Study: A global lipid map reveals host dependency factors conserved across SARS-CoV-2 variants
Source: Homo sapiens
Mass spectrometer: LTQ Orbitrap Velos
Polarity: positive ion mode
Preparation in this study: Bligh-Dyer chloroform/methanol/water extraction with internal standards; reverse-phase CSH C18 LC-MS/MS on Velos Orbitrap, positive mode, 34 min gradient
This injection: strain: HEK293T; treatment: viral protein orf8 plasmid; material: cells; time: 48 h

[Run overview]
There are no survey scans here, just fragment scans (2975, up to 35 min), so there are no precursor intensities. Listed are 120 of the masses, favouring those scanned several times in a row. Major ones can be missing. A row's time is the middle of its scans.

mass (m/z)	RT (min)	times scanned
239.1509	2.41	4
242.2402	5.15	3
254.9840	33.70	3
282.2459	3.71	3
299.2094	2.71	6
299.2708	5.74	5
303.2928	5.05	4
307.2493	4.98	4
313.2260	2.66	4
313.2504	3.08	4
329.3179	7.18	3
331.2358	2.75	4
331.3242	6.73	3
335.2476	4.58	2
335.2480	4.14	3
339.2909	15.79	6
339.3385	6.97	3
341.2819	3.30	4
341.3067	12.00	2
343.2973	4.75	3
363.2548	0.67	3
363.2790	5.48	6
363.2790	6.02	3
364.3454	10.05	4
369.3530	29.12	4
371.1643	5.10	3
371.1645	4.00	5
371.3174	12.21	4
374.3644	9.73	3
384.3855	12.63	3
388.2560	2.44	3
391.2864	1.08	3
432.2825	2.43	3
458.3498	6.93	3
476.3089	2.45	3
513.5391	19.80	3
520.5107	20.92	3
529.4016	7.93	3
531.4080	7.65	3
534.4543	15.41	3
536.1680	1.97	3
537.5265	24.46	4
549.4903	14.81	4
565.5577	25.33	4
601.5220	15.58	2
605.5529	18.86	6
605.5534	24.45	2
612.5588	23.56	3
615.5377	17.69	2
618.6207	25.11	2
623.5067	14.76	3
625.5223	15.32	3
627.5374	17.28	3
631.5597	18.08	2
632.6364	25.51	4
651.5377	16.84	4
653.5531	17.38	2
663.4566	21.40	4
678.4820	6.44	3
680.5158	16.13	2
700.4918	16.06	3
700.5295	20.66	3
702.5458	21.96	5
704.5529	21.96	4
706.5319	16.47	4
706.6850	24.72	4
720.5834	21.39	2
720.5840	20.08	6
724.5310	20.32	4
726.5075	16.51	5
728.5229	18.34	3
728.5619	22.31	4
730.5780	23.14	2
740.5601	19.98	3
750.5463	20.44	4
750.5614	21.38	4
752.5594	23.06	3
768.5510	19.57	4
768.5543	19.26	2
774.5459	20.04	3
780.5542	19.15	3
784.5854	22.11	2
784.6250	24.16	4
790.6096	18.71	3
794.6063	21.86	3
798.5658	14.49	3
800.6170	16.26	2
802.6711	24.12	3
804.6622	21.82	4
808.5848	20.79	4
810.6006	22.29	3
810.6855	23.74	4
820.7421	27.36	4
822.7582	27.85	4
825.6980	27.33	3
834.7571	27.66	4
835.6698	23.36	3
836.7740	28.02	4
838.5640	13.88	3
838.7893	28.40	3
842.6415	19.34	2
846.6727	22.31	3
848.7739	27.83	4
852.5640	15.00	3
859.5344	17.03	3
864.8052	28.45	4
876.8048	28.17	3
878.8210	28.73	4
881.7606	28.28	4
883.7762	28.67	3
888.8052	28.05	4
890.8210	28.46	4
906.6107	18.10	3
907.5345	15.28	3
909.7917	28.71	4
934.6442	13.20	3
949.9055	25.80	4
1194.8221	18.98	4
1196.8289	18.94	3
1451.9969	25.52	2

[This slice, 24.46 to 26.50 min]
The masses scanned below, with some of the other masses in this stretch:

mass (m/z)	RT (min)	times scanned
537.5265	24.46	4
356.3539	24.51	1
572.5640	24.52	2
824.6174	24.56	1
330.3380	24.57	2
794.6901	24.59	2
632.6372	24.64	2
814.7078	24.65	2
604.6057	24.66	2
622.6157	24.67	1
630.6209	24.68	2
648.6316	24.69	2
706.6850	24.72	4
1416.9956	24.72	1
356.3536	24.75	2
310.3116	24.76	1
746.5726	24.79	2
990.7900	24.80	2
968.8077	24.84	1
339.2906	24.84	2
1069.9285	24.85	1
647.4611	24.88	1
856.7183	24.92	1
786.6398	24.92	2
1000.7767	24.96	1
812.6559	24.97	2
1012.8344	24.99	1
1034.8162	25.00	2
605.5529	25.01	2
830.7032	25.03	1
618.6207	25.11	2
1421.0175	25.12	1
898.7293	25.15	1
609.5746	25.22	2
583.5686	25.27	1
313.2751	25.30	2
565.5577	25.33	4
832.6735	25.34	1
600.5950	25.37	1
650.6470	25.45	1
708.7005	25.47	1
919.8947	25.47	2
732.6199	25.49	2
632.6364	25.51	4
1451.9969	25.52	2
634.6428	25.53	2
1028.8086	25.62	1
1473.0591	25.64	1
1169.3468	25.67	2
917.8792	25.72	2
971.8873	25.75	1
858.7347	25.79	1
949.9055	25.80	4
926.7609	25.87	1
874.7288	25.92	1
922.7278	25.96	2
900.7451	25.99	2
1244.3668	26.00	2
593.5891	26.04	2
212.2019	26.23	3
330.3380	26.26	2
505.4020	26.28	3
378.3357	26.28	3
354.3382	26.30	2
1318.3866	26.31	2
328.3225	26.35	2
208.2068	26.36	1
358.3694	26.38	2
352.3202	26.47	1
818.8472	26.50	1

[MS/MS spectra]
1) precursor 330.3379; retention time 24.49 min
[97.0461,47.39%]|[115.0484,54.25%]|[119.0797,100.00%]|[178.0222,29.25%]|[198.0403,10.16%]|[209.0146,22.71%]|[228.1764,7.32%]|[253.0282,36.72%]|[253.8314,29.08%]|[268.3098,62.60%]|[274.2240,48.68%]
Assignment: Tentative composition C20H44NO2+. Some main peaks are unassigned, so the spectrum may be mixed.

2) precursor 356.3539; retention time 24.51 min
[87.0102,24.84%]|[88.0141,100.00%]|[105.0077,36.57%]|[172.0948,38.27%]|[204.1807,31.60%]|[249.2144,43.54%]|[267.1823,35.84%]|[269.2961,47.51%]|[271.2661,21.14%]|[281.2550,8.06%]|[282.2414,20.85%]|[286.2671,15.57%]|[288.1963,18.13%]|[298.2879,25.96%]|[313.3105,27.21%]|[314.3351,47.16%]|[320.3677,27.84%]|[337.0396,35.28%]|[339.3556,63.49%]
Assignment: Composition C22H46NO2+; not identified further.

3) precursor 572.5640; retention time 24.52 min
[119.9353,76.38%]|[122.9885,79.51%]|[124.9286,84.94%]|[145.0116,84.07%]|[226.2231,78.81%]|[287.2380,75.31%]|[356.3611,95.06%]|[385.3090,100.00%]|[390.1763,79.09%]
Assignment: Tentative composition C35H74NO4+. This scan alone may not settle the call.

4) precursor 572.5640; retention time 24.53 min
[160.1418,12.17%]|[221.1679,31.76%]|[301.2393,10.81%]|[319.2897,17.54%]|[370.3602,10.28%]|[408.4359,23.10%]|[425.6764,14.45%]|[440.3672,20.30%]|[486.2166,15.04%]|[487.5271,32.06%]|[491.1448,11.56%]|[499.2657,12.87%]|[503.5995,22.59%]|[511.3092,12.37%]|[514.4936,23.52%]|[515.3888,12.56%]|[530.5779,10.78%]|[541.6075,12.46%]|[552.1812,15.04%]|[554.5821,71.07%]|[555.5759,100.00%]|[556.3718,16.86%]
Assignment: Tentative composition C35H74NO4+. This scan alone may not settle the call.

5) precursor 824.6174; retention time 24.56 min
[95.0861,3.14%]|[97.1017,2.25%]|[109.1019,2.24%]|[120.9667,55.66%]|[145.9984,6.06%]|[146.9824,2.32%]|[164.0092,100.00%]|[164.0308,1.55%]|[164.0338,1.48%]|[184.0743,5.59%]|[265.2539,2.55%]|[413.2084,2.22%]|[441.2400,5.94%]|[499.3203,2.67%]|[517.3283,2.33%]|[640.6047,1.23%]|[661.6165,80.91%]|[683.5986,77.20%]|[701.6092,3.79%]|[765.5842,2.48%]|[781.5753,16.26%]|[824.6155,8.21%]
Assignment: Composition C45H88NNaO8P+; not identified further. (p = 0.97).
Peak assignments:
- 145.9984 = C2H6NNaO3P+
- 164.0092 = C2H8NNaO4P+
- 441.2400 = C21H39NaO6P+
- 661.6165 = C43H81O4+
- 683.5986 = C43H80NaO4+
- 781.5753 = C43H83NaO8P+ (loss of C2H5N)
- 824.6155 = C45H88NNaO8P+ precursor

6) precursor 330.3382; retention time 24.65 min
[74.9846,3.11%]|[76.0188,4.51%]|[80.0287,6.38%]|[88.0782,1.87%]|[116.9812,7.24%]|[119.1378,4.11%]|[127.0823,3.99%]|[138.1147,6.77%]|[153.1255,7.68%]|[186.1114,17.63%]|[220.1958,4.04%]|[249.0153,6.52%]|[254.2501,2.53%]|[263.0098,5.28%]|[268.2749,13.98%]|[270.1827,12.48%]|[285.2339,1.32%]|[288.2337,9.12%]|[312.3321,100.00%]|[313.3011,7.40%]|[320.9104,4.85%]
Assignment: Tentative composition C20H44NO2+.

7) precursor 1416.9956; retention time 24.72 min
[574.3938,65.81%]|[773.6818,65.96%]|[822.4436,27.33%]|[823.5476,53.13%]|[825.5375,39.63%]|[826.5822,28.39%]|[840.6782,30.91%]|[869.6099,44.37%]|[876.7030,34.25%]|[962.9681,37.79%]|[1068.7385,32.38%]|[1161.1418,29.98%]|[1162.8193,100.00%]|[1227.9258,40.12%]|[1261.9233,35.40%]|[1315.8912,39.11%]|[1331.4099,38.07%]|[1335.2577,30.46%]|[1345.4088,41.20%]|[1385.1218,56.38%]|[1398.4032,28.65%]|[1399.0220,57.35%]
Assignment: Tentative composition C77H144NO17P2+.

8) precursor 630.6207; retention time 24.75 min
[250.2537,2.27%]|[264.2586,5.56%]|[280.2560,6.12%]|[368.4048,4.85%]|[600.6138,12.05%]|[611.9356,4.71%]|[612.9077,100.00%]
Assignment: Likely inorganic or metal-containing ion. This scan alone may not settle the call. (p = 0.78)

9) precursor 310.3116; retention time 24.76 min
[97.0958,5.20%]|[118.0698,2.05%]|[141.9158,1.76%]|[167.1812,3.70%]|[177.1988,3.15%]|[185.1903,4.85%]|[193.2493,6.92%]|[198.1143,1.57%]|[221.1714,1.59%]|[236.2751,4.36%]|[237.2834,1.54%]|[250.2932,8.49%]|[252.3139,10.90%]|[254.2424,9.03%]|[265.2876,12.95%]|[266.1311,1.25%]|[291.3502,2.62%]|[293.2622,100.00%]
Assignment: Tentative composition C20H40NO+. Some main peaks are unassigned, so the spectrum may be mixed.

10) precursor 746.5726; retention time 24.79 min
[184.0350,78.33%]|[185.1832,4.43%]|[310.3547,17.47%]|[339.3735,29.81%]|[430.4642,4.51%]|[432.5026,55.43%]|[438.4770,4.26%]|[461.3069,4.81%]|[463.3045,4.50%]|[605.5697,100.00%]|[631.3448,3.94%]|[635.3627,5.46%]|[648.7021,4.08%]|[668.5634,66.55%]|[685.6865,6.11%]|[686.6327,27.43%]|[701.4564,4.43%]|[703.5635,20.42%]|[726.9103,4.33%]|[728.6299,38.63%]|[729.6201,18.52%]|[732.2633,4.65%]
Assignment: Tentative composition C41H81NO8P+.

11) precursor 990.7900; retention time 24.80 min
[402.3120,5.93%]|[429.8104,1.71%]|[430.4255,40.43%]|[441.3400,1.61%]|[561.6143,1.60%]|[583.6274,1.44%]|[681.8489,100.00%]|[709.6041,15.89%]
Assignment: Tentative composition C57H110NNaO8P+. Some main peaks are unassigned, so the spectrum may be mixed.

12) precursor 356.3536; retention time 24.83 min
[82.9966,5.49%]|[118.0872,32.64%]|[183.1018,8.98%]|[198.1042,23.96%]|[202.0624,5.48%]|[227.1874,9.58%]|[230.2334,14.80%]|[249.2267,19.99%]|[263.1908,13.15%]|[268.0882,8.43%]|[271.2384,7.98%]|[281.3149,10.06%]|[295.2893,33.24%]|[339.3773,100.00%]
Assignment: Composition C22H46NO2+; not identified further.

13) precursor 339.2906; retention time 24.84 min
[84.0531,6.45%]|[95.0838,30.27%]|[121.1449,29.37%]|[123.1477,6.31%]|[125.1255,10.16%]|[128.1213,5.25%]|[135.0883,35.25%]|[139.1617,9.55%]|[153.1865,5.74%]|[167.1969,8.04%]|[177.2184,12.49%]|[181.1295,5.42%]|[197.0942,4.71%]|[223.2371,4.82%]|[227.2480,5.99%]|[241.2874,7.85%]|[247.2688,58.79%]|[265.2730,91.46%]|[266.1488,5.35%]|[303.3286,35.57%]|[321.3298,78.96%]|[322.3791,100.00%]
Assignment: Composition C21H39O3+; not identified further. This scan alone may not settle the call. Some main peaks are unassigned, so the spectrum may be mixed.

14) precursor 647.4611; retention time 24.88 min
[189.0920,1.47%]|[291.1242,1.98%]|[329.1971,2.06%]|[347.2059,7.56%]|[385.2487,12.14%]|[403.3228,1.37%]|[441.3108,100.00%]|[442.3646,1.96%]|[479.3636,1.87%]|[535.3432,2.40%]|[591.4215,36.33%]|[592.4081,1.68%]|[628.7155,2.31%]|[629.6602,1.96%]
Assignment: Composition C42H64O3P+; not identified further. This scan alone may not settle the call.

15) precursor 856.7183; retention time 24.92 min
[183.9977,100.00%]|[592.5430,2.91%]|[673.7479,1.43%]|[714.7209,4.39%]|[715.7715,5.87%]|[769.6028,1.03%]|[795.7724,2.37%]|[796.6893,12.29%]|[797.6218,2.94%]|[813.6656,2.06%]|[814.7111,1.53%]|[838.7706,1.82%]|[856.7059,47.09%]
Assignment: Tentative composition C50H99NO7P+. This scan alone may not settle the call. Some main peaks are unassigned, so the spectrum may be mixed.

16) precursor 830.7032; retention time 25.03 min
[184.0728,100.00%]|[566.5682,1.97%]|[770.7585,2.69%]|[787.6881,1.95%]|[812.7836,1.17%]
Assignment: Lipid: PC O-40:1 (C48H96NO7P, [M+H]+).

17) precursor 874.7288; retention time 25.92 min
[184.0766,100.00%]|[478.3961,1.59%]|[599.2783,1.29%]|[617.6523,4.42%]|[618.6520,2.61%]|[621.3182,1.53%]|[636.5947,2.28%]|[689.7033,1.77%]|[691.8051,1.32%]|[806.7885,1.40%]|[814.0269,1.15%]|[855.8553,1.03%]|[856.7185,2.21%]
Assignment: C50H101NO8P+; most likely C50H100NO8P as [M+H]+. No structure assigned. (p = 1.00).
Peak assignments:
- 184.0766 = C12H10NO+

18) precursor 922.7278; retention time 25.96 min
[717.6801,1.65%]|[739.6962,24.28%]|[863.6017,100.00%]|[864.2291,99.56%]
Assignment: Tentative composition C52H102NNaO8P+. Another ion of the same compound would help confirm this. Some main peaks are unassigned, so the spectrum may be mixed.

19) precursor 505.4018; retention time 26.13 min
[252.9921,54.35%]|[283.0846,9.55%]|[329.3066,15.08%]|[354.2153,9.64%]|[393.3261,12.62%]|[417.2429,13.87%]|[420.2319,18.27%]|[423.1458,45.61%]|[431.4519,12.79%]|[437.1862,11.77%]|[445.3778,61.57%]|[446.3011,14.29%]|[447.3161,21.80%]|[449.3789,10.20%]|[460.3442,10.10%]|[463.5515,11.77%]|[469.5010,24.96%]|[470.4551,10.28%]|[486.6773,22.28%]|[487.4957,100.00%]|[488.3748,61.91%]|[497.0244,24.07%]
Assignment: Tentative composition C30H53N2O4+. This scan alone may not settle the call. Some main peaks are unassigned, so the spectrum may be mixed.

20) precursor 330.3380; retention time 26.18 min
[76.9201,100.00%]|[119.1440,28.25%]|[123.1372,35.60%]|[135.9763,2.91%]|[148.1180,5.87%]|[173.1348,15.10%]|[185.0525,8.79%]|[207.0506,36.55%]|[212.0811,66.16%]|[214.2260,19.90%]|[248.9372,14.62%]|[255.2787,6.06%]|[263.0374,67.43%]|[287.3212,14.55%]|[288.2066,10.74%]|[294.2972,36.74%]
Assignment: Tentative composition C20H44NO2+. Some main peaks are unassigned, so the spectrum may be mixed.

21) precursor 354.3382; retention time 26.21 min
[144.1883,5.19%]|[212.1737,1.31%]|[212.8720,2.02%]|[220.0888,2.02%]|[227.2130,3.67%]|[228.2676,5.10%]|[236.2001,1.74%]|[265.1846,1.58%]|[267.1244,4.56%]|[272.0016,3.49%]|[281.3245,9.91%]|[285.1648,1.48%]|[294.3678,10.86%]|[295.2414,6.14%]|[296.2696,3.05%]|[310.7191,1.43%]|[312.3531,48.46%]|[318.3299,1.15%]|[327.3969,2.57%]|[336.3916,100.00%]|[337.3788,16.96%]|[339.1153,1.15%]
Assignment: Tentative composition C22H44NO2+. This scan alone may not settle the call. Some main peaks are unassigned, so the spectrum may be mixed.

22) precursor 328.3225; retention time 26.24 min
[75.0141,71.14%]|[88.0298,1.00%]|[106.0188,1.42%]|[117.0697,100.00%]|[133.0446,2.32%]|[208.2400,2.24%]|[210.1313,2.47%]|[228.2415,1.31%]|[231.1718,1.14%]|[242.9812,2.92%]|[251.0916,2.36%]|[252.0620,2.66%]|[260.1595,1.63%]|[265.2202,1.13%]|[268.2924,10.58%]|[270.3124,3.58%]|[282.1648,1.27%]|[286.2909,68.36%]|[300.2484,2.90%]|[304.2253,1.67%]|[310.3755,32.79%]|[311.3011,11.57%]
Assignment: Composition C20H42NO2+; not identified further. This scan alone may not settle the call. Some main peaks are unassigned, so the spectrum may be mixed.

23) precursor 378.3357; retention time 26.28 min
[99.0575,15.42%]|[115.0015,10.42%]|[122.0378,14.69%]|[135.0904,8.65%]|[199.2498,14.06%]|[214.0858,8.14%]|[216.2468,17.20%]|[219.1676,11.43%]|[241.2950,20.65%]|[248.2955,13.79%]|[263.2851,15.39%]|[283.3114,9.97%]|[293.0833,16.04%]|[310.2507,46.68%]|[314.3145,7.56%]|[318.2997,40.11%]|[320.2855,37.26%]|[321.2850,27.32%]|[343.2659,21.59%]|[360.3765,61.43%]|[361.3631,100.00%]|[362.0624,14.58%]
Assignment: Composition C22H45NNaO2+; not identified further. Another ion of the same compound would help confirm this. Some main peaks are unassigned, so the spectrum may be mixed.

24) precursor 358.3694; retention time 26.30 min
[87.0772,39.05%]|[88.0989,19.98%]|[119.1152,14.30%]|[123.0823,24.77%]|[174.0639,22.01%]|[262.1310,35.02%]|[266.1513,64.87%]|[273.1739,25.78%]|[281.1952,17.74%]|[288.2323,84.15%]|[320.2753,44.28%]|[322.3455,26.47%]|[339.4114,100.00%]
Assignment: Composition C22H48NO2+; not identified further. This scan alone may not settle the call.

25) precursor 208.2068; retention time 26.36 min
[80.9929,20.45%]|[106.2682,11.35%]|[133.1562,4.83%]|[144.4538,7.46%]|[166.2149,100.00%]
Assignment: Composition C14H26N+; not identified further. Some main peaks are unassigned, so the spectrum may be mixed.

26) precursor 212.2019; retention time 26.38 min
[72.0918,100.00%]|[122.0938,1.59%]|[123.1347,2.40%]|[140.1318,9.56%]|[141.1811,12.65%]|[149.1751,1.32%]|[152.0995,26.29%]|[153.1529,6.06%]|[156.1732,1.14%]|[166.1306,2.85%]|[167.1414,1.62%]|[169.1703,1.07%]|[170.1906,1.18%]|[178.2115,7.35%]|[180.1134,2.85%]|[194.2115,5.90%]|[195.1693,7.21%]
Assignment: Composition C13H26NO+; not identified further. This scan alone may not settle the call. Some main peaks are unassigned, so the spectrum may be mixed.

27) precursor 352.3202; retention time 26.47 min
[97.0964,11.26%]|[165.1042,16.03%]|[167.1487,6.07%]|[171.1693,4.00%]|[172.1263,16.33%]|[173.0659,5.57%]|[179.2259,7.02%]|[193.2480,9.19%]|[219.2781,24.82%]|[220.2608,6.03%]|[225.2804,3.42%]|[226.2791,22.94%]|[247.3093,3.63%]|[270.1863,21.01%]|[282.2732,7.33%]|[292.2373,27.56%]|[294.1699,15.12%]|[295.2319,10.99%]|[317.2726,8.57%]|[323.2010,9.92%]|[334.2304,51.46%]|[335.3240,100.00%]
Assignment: Composition C20H43NNaO2+; not identified further. Another ion of the same compound would help confirm this. Some main peaks are unassigned, so the spectrum may be mixed.

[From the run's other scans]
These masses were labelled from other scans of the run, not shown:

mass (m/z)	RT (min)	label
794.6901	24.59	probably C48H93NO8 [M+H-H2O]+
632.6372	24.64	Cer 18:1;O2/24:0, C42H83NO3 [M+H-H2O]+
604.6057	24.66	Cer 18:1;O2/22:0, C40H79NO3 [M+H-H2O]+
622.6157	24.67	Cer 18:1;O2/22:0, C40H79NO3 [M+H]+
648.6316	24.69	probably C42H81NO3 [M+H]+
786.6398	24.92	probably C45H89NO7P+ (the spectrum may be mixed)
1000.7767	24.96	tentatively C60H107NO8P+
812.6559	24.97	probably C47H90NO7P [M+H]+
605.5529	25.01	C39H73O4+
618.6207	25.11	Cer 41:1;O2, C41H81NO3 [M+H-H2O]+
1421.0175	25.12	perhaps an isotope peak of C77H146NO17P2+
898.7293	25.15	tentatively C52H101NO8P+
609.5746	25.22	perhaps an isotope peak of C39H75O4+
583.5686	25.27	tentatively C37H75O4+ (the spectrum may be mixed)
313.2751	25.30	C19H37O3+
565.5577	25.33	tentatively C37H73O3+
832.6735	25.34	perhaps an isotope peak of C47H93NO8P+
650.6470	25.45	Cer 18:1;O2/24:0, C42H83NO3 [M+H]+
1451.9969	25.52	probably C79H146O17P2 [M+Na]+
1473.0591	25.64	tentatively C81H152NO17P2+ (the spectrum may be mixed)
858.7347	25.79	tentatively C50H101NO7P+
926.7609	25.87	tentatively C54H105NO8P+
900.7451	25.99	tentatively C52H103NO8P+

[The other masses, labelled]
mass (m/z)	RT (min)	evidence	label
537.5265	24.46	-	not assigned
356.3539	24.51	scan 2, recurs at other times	probably C22H46NO2+ (perhaps background, or a peak's tail)
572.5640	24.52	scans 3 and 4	tentatively C35H74NO4+
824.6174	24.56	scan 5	C45H88NNaO8P+
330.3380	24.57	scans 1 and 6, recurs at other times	tentatively C20H44NO2+ (the spectrum may be mixed) (perhaps background, or a peak's tail)
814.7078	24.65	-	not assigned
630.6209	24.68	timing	probably [M+H-H2O]+ of the molecule that gives 648.6316 (C42H81NO3)
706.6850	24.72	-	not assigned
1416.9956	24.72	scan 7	tentatively C77H144NO17P2+
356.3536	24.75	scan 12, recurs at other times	probably C22H46NO2+ (perhaps background, or a peak's tail)
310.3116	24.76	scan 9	tentatively C20H40NO+ (the spectrum may be mixed)
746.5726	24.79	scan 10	tentatively C41H81NO8P+
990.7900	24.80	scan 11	tentatively C57H110NNaO8P+ (the spectrum may be mixed)
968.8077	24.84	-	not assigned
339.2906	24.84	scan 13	probably C21H39O3+ (the spectrum may be mixed)
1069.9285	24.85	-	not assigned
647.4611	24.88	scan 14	probably C42H64O3P+
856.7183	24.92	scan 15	tentatively C50H99NO7P+ (the spectrum may be mixed)
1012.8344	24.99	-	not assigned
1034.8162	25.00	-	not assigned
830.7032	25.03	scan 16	PC O-40:1, C48H96NO7P [M+H]+
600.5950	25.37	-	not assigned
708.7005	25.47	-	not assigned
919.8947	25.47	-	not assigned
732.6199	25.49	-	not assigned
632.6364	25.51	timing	probably [M+H-H2O]+ of the molecule that gives 650.6470 (Cer 18:1;O2/24:0)
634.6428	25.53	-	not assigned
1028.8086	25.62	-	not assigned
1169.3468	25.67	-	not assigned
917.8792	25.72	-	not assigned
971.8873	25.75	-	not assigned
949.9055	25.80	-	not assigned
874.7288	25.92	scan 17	probably C50H100NO8P [M+H]+
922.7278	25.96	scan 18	tentatively C52H102NNaO8P+ (the spectrum may be mixed)
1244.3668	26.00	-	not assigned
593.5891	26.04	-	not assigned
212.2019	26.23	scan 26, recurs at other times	probably C13H26NO+ (the spectrum may be mixed) (perhaps background, or a peak's tail)
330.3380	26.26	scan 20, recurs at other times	tentatively C20H44NO2+ (the spectrum may be mixed) (perhaps background, or a peak's tail)
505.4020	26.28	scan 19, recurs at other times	tentatively C30H53N2O4+ (the spectrum may be mixed) (perhaps background, or a peak's tail)
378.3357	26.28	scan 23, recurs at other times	probably C22H45NNaO2+ (the spectrum may be mixed) (perhaps background, or a peak's tail)
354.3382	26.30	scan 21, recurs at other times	tentatively C22H44NO2+ (the spectrum may be mixed) (perhaps background, or a peak's tail)
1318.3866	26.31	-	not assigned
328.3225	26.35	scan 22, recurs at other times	probably C20H42NO2+ (the spectrum may be mixed) (perhaps background, or a peak's tail)
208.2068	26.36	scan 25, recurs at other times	probably C14H26N+ (the spectrum may be mixed) (perhaps background, or a peak's tail)
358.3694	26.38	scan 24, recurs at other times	probably C22H48NO2+ (perhaps background, or a peak's tail)
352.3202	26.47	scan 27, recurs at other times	probably C20H43NNaO2+ (the spectrum may be mixed) (perhaps background, or a peak's tail)
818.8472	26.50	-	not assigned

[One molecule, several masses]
- At 24.69 min, 2 masses probably come from one molecule, C42H81NO3: 648.6316 [M+H]+ and 630.6209 [M+H-H2O]+.
- At 25.45 min, 2 masses probably come from one molecule, Cer 18:1;O2/24:0 (C42H83NO3): 650.6470 [M+H]+ and 632.6364 [M+H-H2O]+.